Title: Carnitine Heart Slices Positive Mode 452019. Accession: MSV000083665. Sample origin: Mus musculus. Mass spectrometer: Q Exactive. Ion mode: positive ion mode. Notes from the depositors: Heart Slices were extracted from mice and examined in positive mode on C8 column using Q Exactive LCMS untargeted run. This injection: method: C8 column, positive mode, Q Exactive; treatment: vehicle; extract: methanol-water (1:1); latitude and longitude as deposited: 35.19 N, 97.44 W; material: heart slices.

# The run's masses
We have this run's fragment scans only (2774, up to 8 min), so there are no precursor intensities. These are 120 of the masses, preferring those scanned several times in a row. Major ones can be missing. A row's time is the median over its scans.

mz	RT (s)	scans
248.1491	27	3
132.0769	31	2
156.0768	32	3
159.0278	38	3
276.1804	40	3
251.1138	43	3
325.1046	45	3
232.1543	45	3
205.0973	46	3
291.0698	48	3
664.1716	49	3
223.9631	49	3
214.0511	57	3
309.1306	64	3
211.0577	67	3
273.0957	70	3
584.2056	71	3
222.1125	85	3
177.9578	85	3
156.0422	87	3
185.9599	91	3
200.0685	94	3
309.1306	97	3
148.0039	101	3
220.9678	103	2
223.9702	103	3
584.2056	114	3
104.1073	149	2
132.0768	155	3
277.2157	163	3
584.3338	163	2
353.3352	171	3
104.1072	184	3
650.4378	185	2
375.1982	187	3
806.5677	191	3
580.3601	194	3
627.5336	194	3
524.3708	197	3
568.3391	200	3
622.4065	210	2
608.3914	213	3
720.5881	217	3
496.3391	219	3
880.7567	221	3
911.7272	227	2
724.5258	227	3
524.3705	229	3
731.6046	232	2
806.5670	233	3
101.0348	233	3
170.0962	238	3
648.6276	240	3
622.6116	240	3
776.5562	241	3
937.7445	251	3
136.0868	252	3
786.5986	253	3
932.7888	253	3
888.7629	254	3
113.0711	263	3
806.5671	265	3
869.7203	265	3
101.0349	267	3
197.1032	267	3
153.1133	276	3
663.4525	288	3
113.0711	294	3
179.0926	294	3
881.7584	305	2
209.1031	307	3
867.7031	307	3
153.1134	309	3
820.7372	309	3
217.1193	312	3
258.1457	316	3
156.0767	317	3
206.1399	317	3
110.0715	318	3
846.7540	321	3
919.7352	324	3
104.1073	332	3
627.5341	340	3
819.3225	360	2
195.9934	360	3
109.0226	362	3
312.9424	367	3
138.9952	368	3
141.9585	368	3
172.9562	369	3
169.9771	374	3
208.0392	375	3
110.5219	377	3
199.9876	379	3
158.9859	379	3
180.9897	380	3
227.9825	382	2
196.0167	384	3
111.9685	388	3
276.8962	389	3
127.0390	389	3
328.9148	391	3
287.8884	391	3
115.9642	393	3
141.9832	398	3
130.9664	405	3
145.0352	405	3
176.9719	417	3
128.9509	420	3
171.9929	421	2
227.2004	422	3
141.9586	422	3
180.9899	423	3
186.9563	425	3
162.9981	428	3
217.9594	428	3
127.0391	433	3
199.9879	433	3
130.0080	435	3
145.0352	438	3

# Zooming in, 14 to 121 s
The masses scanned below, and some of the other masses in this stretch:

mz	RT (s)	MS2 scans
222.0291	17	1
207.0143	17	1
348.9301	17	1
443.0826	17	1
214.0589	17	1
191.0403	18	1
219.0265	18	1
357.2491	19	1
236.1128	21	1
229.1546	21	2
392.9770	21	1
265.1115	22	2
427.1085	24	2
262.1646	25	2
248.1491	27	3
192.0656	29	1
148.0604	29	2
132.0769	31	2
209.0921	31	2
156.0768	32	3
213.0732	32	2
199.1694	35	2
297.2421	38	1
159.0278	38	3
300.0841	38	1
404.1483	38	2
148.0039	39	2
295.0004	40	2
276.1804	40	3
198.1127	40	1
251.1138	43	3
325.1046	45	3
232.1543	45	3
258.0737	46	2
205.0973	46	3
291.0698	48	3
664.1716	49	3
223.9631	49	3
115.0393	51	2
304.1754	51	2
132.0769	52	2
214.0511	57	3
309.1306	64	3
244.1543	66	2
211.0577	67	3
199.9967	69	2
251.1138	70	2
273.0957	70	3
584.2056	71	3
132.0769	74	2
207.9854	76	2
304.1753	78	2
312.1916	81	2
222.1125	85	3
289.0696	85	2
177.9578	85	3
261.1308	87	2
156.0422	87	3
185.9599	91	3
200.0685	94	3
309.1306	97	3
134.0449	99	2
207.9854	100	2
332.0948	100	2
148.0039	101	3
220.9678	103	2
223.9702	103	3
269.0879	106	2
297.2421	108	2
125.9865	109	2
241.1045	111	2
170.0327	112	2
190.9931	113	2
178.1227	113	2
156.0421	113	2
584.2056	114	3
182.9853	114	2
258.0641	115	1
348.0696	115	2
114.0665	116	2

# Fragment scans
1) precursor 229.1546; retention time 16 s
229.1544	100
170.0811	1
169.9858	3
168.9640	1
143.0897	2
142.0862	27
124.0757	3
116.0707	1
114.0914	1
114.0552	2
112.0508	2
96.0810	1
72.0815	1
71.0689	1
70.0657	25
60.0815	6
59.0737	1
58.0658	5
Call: [M]+ of C11H21N2O3; best candidate, uncertain: Tmap, CC(C(=O)N1CCCC1C(=O)[O-])[N+](C)(C)C. Estimated probability 0.70. Likely class: Carboxylic acids and derivatives.
Structure candidates for C11H20N2O3 [M]+, most likely first: Tmap, CC(C(=O)N1CCCC1C(=O)[O-])[N+](C)(C)C 70%; something else 30%
Assigned peaks: 58.0658 C3H8N+; 60.0815 C3H10N+; 70.0657 C4H8N+; 114.0552 C5H8NO2+; 114.0914 C6H12NO+; 124.0757 C7H10NO+; 142.0862 C7H12NO2+ (loss of C4H9NO); 170.0811 C8H12NO3+ (loss of C3H9N); 229.1544 C11H21N2O3+ (precursor)

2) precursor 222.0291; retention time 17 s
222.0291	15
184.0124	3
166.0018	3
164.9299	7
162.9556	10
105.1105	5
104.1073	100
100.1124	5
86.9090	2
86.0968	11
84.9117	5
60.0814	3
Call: [M+K]+ of C5H14NO4P, probably Phosphocholine, C[N+](C)(C)CCOP(=O)([O-])O. A better scan would help confirm this. Estimated probability 0.71.
Structure candidates for C5H14NO4P [M+K]+, most likely first: Phosphocholine, C[N+](C)(C)CCOP(=O)([O-])O 71%; something else 29%
Assigned peaks: 86.0968 C5H12N+; 104.1073 C5H14NO+ choline; 162.9556 C2H5KO4P+ (loss of C3H9N); 222.0291 C5H14KNO4P+ (precursor)

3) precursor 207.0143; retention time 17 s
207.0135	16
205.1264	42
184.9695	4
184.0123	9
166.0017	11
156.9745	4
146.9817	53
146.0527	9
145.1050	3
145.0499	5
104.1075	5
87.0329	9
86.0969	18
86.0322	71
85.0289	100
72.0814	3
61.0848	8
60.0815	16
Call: No confident formula. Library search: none.

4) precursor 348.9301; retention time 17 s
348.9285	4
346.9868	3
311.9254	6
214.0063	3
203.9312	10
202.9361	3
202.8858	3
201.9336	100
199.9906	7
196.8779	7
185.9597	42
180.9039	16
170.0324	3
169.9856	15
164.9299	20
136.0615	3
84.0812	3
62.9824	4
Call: Reads as inorganic or metal-containing ion. Estimated probability 0.80.

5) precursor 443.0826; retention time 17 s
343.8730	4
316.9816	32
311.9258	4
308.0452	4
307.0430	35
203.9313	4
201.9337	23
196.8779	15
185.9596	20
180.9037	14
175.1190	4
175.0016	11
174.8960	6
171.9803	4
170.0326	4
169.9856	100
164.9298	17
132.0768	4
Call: Reads as inorganic or metal-containing ion. Estimated probability 0.80.

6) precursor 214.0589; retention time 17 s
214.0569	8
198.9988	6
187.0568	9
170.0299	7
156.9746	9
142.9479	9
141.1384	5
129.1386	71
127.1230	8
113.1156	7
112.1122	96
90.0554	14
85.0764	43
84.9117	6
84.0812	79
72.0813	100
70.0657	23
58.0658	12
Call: [M+K]+ of C6H13N3O3; best candidate, uncertain: Citrulline, NC(=O)NCCCC(N)C(=O)O. The call may need more than this one scan. Estimated probability 0.52.
Structure candidates for C6H13N3O3 [M+K]+, most likely first: Citrulline, NC(=O)NCCCC(N)C(=O)O 52%; something else 48%
Assigned peaks: 58.0658 C3H8N+; 70.0657 C4H8N+; 72.0813 C4H10N+; 84.0812 C5H10N+; 85.0764 C4H9N2+; 90.0554 C3H8NO2+; 214.0569 C6H13KN3O3+ (precursor)

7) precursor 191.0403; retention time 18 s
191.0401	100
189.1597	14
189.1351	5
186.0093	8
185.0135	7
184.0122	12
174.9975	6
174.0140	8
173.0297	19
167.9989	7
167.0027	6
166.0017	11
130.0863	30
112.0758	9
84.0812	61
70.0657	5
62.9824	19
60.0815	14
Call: Neutral losses: NH3 to 174.0140, H2O to 173.0297. No confident formula. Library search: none.

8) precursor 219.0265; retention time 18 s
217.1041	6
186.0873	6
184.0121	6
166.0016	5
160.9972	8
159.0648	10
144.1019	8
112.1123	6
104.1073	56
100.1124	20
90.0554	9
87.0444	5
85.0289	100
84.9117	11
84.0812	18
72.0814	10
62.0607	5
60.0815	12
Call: Fragments with one fitting formula: 90.0554 C3H8NO2+, 85.0289 C4H5O2+. Often a marker: 85.0289 (the acylcarnitine marker); isomers are possible. No confident formula. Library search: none.

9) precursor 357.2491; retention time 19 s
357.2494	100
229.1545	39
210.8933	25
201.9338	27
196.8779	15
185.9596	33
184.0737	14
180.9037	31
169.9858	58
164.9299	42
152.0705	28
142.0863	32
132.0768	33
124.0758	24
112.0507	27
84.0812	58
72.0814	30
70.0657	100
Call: Ion formula probably C17H33N4O4+. The call may need more than this one scan. Estimated probability 0.64.
Assigned peaks: 70.0657 C4H8N+; 72.0814 C4H10N+; 84.0812 C5H10N+; 112.0507 C4H6N3O+; 124.0758 C7H10NO+; 132.0768 C4H10N3O2+; 142.0863 C7H12NO2+; 152.0705 C8H10NO2+; 229.1545 C11H21N2O3+; 357.2494 C17H33N4O4+ (precursor)

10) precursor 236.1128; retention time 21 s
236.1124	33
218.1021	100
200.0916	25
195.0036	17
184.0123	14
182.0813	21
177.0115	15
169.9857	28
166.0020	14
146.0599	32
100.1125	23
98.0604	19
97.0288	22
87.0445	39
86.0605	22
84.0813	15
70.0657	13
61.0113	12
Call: Likely formula C9H17NO6 ([M+H]+, ion C9H18NO6+). Estimated probability 0.96.
Assigned peaks: 70.0657 C4H8N+; 84.0813 C5H10N+; 86.0605 C4H8NO+; 87.0445 C4H7O2+; 97.0288 C5H5O2+; 98.0604 C5H8NO+; 100.1125 C6H14N+; 146.0599 C9H8NO+; 182.0813 C9H12NO3+ (loss of 3 H2O); 200.0916 C9H14NO4+ (loss of 2 H2O); 218.1021 C9H16NO5+ (loss of H2O); 236.1124 C9H18NO6+ (precursor)

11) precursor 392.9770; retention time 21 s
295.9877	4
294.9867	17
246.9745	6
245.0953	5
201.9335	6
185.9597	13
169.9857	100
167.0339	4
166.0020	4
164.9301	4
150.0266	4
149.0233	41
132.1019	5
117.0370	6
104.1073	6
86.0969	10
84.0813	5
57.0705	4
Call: Fragments with one fitting formula: 104.1073 C5H14NO+, 86.0969 C5H12N+. No confident formula. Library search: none.

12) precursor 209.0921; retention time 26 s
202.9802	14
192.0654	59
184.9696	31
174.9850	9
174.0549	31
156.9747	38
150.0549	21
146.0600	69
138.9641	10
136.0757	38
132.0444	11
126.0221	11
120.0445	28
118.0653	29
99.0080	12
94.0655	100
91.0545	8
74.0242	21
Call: Formula C10H12N2O3, ion [M+H]+. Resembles Kynurenine (Nc1ccccc1C(=O)CC(N)C(=O)O) but not peak for peak; possibly an isomer. Compound class: Organic oxygen compounds > Organooxygen compounds.
Assigned peaks: 74.0242 C2H4NO2+; 91.0545 C7H7+; 94.0655 C6H8N+; 99.0080 C4H3O3+; 118.0653 C8H8N+ (loss of C2H5NO3); 120.0445 C7H6NO+ (loss of C3H7NO2); 132.0444 C8H6NO+ (loss of C2H7NO2); 136.0757 C8H10NO+ (loss of C2H3NO2); 146.0600 C9H8NO+ (loss of CH5NO2); 150.0549 C8H8NO2+ (loss of C2H5NO); 174.0549 C10H8NO2+ (loss of H2O + NH3); 192.0654 C10H10NO3+ (loss of NH3)

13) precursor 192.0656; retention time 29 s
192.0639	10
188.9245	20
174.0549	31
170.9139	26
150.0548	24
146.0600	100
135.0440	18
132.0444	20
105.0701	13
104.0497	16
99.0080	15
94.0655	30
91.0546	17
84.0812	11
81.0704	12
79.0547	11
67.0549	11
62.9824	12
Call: Appears at about the same time as scan 12, and together they fit one molecule, C10H12N2O3, as [M+H]+ there and [M+H-NH3]+ here. That would make the ion C10H10NO3+.
Assigned peaks: 67.0549 C5H7+; 79.0547 C6H7+; 91.0546 C7H7+; 94.0655 C6H8N+ (loss of C4H2O3); 99.0080 C4H3O3+ (loss of C6H7N); 104.0497 C7H6N+ (loss of C3H4O3); 105.0701 C8H9+ (loss of C2HNO3); 132.0444 C8H6NO+ (loss of C2H4O2); 135.0440 C8H7O2+ (loss of C2H3NO); 146.0600 C9H8NO+ (loss of CH2O2); 150.0548 C8H8NO2+ (loss of C2H2O); 174.0549 C10H8NO2+ (loss of H2O); 192.0639 C10H10NO3+ (precursor)

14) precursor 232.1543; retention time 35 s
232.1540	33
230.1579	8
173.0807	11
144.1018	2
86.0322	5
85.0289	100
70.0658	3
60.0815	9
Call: Lipid CAR 4:0 (C11H21NO4, [M+H]+), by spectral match. The spectrum gives chain length, not branching or attachment site. Belongs to acylcarnitine.
Assigned peaks: 60.0815 C3H10N+; 85.0289 C4H5O2+; 144.1018 C7H14NO2+ (loss of C4H8O2); 173.0807 C8H13O4+ (loss of C3H9N); 232.1540 C11H22NO4+ (precursor)

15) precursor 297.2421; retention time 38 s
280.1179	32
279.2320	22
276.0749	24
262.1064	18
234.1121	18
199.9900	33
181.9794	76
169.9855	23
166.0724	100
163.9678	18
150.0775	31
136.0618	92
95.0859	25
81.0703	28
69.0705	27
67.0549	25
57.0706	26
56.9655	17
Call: Neutral losses: H2O to 279.2320. Fragments with one fitting formula: 95.0859 C7H11+, 81.0703 C6H9+, 69.0705 C5H9+, 67.0549 C5H7+, 57.0706 C4H9+. No confident formula. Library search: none.

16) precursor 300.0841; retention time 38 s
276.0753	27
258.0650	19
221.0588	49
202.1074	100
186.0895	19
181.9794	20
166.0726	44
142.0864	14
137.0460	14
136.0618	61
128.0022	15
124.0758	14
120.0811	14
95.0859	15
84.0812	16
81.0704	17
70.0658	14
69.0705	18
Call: Ion formula probably C9H19NO8P+. Estimated probability 0.59.
Structure candidates for C9H18NO8P [M+H]+, most likely first: Phosphopantothenic acid, CC(C)(COP(=O)(O)O)C(O)C(=O)NCCC(=O)O 42%; something else 58%
Assigned peaks: 69.0705 C5H9+; 70.0658 C4H8N+; 81.0704 C6H9+; 84.0812 C5H10N+; 95.0859 C7H11+; 120.0811 C8H10N+; 124.0758 C7H10NO+; 136.0618 C4H10NO4+; 142.0864 C7H12NO2+; 186.0895 C5H17NO4P+; 202.1074 C9H16NO4+ (loss of H3PO4); 221.0588 C8H14O5P+ (loss of CH5NO3)

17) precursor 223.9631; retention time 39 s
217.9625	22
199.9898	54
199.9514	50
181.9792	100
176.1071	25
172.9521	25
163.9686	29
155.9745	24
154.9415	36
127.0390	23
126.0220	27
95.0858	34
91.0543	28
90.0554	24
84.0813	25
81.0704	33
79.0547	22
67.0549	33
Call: No confident formula. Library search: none.

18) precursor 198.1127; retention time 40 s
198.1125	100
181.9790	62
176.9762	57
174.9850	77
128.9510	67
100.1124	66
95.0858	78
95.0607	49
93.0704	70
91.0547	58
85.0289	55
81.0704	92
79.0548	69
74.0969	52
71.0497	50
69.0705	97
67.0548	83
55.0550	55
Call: Composition C10H16NO3+; not identified further. Estimated probability 0.95.
Assigned peaks: 55.0550 C4H7+; 67.0548 C5H7+; 69.0705 C5H9+; 71.0497 C4H7O+; 79.0548 C6H7+; 81.0704 C6H9+; 85.0289 C4H5O2+; 91.0547 C7H7+; 93.0704 C7H9+; 95.0858 C7H11+; 198.1125 C10H16NO3+ (precursor)

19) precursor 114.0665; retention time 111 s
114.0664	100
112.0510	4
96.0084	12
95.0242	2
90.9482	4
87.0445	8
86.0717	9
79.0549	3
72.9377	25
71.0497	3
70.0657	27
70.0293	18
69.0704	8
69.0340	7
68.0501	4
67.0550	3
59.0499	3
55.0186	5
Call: Ion formula probably C4H8N3O+.

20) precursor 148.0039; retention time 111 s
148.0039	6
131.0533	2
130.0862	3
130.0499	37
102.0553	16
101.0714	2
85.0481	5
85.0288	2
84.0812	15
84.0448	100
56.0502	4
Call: Ion formula probably C2H7NNaO3S+. The call may need more than this one scan. Much of the strong signal is not assigned to this ion.

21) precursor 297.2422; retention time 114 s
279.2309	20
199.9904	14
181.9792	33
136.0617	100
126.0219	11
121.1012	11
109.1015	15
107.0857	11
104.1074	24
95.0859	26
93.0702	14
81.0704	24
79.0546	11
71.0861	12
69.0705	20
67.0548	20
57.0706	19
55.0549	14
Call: Composition C18H33O3+; not identified further.

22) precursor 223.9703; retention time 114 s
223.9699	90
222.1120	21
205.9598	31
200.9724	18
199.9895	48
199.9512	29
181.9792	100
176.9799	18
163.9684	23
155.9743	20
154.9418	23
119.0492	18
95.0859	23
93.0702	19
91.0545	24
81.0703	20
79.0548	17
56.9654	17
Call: Neutral losses: H2O to 205.9598. No confident formula. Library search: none.

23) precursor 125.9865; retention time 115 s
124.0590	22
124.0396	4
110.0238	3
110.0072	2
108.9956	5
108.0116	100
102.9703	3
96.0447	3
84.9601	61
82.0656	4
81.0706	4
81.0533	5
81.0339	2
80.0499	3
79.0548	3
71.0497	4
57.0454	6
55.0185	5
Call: No confident formula. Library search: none.

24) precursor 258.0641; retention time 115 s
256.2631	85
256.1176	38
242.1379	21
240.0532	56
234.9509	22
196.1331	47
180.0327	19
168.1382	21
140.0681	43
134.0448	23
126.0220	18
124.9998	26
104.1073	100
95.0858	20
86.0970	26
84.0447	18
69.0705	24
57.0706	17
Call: Neutral losses: C5H8O4 to 126.0220. Fragments with one fitting formula: 104.1073 C5H14NO+, 95.0858 C7H11+, 86.0970 C5H12N+, 84.0447 C4H6NO+, 69.0705 C5H9+, 57.0706 C4H9+. Often a marker: 104.1073 (choline), 84.0447 (glutamate or glutamine fragment); isomers are possible. No confident formula. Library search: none.

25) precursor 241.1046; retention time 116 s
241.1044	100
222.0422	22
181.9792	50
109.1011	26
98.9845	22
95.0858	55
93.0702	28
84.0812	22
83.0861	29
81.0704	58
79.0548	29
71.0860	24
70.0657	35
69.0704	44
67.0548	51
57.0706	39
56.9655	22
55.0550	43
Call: Fragments with one fitting formula: 109.1011 C8H13+, 95.0858 C7H11+, 84.0812 C5H10N+, 83.0861 C6H11+, 81.0704 C6H9+, 79.0548 C6H7+, 71.0860 C5H11+, 70.0657 C4H8N+, 69.0704 C5H9+, 67.0548 C5H7+, 57.0706 C4H9+, 55.0550 C4H7+. Often a marker: 84.0812 (lysine or pipecolate immonium), 70.0657 (proline immonium); isomers are possible. No confident formula. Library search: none.

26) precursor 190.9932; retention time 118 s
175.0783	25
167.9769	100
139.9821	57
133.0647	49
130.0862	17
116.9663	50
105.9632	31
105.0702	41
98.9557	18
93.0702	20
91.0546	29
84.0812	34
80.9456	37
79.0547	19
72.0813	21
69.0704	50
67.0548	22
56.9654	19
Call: Reads as inorganic or metal-containing ion. A better scan would help confirm this. Estimated probability 0.78.

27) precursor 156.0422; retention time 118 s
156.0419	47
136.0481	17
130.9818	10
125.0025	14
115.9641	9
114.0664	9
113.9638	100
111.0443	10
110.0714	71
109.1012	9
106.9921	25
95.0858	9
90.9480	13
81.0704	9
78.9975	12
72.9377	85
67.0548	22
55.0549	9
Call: Ion formula probably C3H11NO4P+. The call may need more than this one scan. Much of the strong signal is not assigned to this ion.

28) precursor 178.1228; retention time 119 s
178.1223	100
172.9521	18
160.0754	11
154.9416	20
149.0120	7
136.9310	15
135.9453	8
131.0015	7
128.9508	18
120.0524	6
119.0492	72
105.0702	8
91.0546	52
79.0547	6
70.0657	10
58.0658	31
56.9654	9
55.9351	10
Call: Likely formula C11H15NO ([M+H]+, ion C11H16NO+). Estimated probability 0.77.
Assigned peaks: 58.0658 C3H8N+; 70.0657 C4H8N+; 79.0547 C6H7+ (loss of C5H9NO); 91.0546 C7H7+ (loss of C4H9NO); 105.0702 C8H9+ (loss of C3H7NO); 119.0492 C8H7O+ (loss of C3H9N); 178.1223 C11H16NO+ (precursor)

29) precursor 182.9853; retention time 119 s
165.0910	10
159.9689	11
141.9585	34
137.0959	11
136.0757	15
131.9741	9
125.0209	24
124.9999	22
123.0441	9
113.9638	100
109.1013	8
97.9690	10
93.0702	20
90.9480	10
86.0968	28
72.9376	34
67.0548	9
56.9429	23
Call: Reads as iron adduct ion (FeC5H7N2O2+). Estimated probability 0.93.

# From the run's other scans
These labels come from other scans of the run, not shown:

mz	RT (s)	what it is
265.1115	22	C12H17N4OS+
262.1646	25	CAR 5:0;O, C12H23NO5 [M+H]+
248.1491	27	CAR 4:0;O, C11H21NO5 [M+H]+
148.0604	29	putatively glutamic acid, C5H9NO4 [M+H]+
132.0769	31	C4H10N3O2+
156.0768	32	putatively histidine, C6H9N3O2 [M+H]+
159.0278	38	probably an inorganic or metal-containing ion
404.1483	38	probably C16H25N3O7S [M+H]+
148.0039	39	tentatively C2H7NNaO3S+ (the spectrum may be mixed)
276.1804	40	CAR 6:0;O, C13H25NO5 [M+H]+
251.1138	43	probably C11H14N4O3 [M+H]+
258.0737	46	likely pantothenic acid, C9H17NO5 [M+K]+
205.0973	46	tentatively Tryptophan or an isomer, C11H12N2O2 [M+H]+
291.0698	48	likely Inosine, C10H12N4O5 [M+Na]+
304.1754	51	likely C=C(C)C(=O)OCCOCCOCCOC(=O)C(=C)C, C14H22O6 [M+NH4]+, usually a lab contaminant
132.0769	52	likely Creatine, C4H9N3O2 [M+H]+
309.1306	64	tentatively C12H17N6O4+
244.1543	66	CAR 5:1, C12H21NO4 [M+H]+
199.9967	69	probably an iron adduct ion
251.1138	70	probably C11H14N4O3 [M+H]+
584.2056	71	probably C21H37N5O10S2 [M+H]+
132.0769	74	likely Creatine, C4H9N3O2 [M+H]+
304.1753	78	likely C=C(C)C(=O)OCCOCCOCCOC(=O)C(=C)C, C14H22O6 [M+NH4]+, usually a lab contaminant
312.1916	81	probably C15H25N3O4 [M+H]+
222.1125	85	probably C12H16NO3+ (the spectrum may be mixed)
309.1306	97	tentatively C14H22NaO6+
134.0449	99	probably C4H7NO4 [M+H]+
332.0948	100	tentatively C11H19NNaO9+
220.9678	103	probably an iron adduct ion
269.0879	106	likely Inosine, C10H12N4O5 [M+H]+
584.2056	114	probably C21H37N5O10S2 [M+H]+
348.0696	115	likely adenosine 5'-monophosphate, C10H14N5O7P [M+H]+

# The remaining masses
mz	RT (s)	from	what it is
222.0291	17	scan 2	likely Phosphocholine, C5H14NO4P [M+K]+
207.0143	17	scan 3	not assigned
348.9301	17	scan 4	probably an inorganic or metal-containing ion
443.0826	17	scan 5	probably an inorganic or metal-containing ion
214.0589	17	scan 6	tentatively Citrulline, C6H13N3O3 [M+K]+
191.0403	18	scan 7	not assigned
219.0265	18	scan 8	not assigned
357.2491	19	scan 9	tentatively C17H33N4O4+
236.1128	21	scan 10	probably C9H17NO6 [M+H]+
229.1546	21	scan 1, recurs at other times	tentatively Tmap, C11H21N2O3 [M]+ (perhaps background, or a peak's tail)
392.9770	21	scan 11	not assigned
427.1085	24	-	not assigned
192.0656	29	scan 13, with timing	probably [M+H-NH3]+ of the molecule that gives 209.0921 (tentatively Kynurenine or an isomer)
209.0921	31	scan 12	tentatively Kynurenine or an isomer, C10H12N2O3 [M+H]+
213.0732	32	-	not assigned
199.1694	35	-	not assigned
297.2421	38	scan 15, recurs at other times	not assigned (perhaps background, or a peak's tail)
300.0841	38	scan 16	tentatively C9H19NO8P+
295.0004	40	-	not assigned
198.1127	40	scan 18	C10H16NO3+
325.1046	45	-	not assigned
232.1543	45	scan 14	putatively CAR 4:0, C11H21NO4 [M+H]+
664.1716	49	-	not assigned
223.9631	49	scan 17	not assigned
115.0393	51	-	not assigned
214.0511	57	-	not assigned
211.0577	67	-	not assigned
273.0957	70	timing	probably [M+Na]+ of the molecule that gives 251.1138 (C11H14N4O3)
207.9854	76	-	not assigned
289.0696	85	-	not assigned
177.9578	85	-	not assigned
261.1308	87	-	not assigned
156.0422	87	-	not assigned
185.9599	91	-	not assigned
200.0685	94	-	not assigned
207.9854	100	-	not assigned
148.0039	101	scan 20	tentatively C2H7NNaO3S+ (the spectrum may be mixed)
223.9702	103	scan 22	not assigned
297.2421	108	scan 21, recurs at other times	probably C18H33O3+ (perhaps background, or a peak's tail)
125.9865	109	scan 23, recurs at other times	not assigned (perhaps background, or a peak's tail)
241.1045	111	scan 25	not assigned
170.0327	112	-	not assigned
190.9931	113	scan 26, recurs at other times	probably an inorganic or metal-containing ion (perhaps background, or a peak's tail)
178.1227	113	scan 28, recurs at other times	probably C11H15NO [M+H]+ (perhaps background, or a peak's tail)
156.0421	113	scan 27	tentatively C3H11NO4P+ (the spectrum may be mixed)
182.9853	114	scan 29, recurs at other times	probably an iron adduct ion (perhaps background, or a peak's tail)
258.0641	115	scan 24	not assigned
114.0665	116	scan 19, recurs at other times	tentatively C4H8N3O+ (perhaps background, or a peak's tail)

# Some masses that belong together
- At 31 s, 2 masses probably come from one molecule, tentatively Kynurenine or an isomer (C10H12N2O3): 209.0921 [M+H]+ and 192.0656 [M+H-NH3]+.
- At 70 s, 2 masses probably come from one molecule, C11H14N4O3: 251.1138 [M+H]+ and 273.0957 [M+Na]+.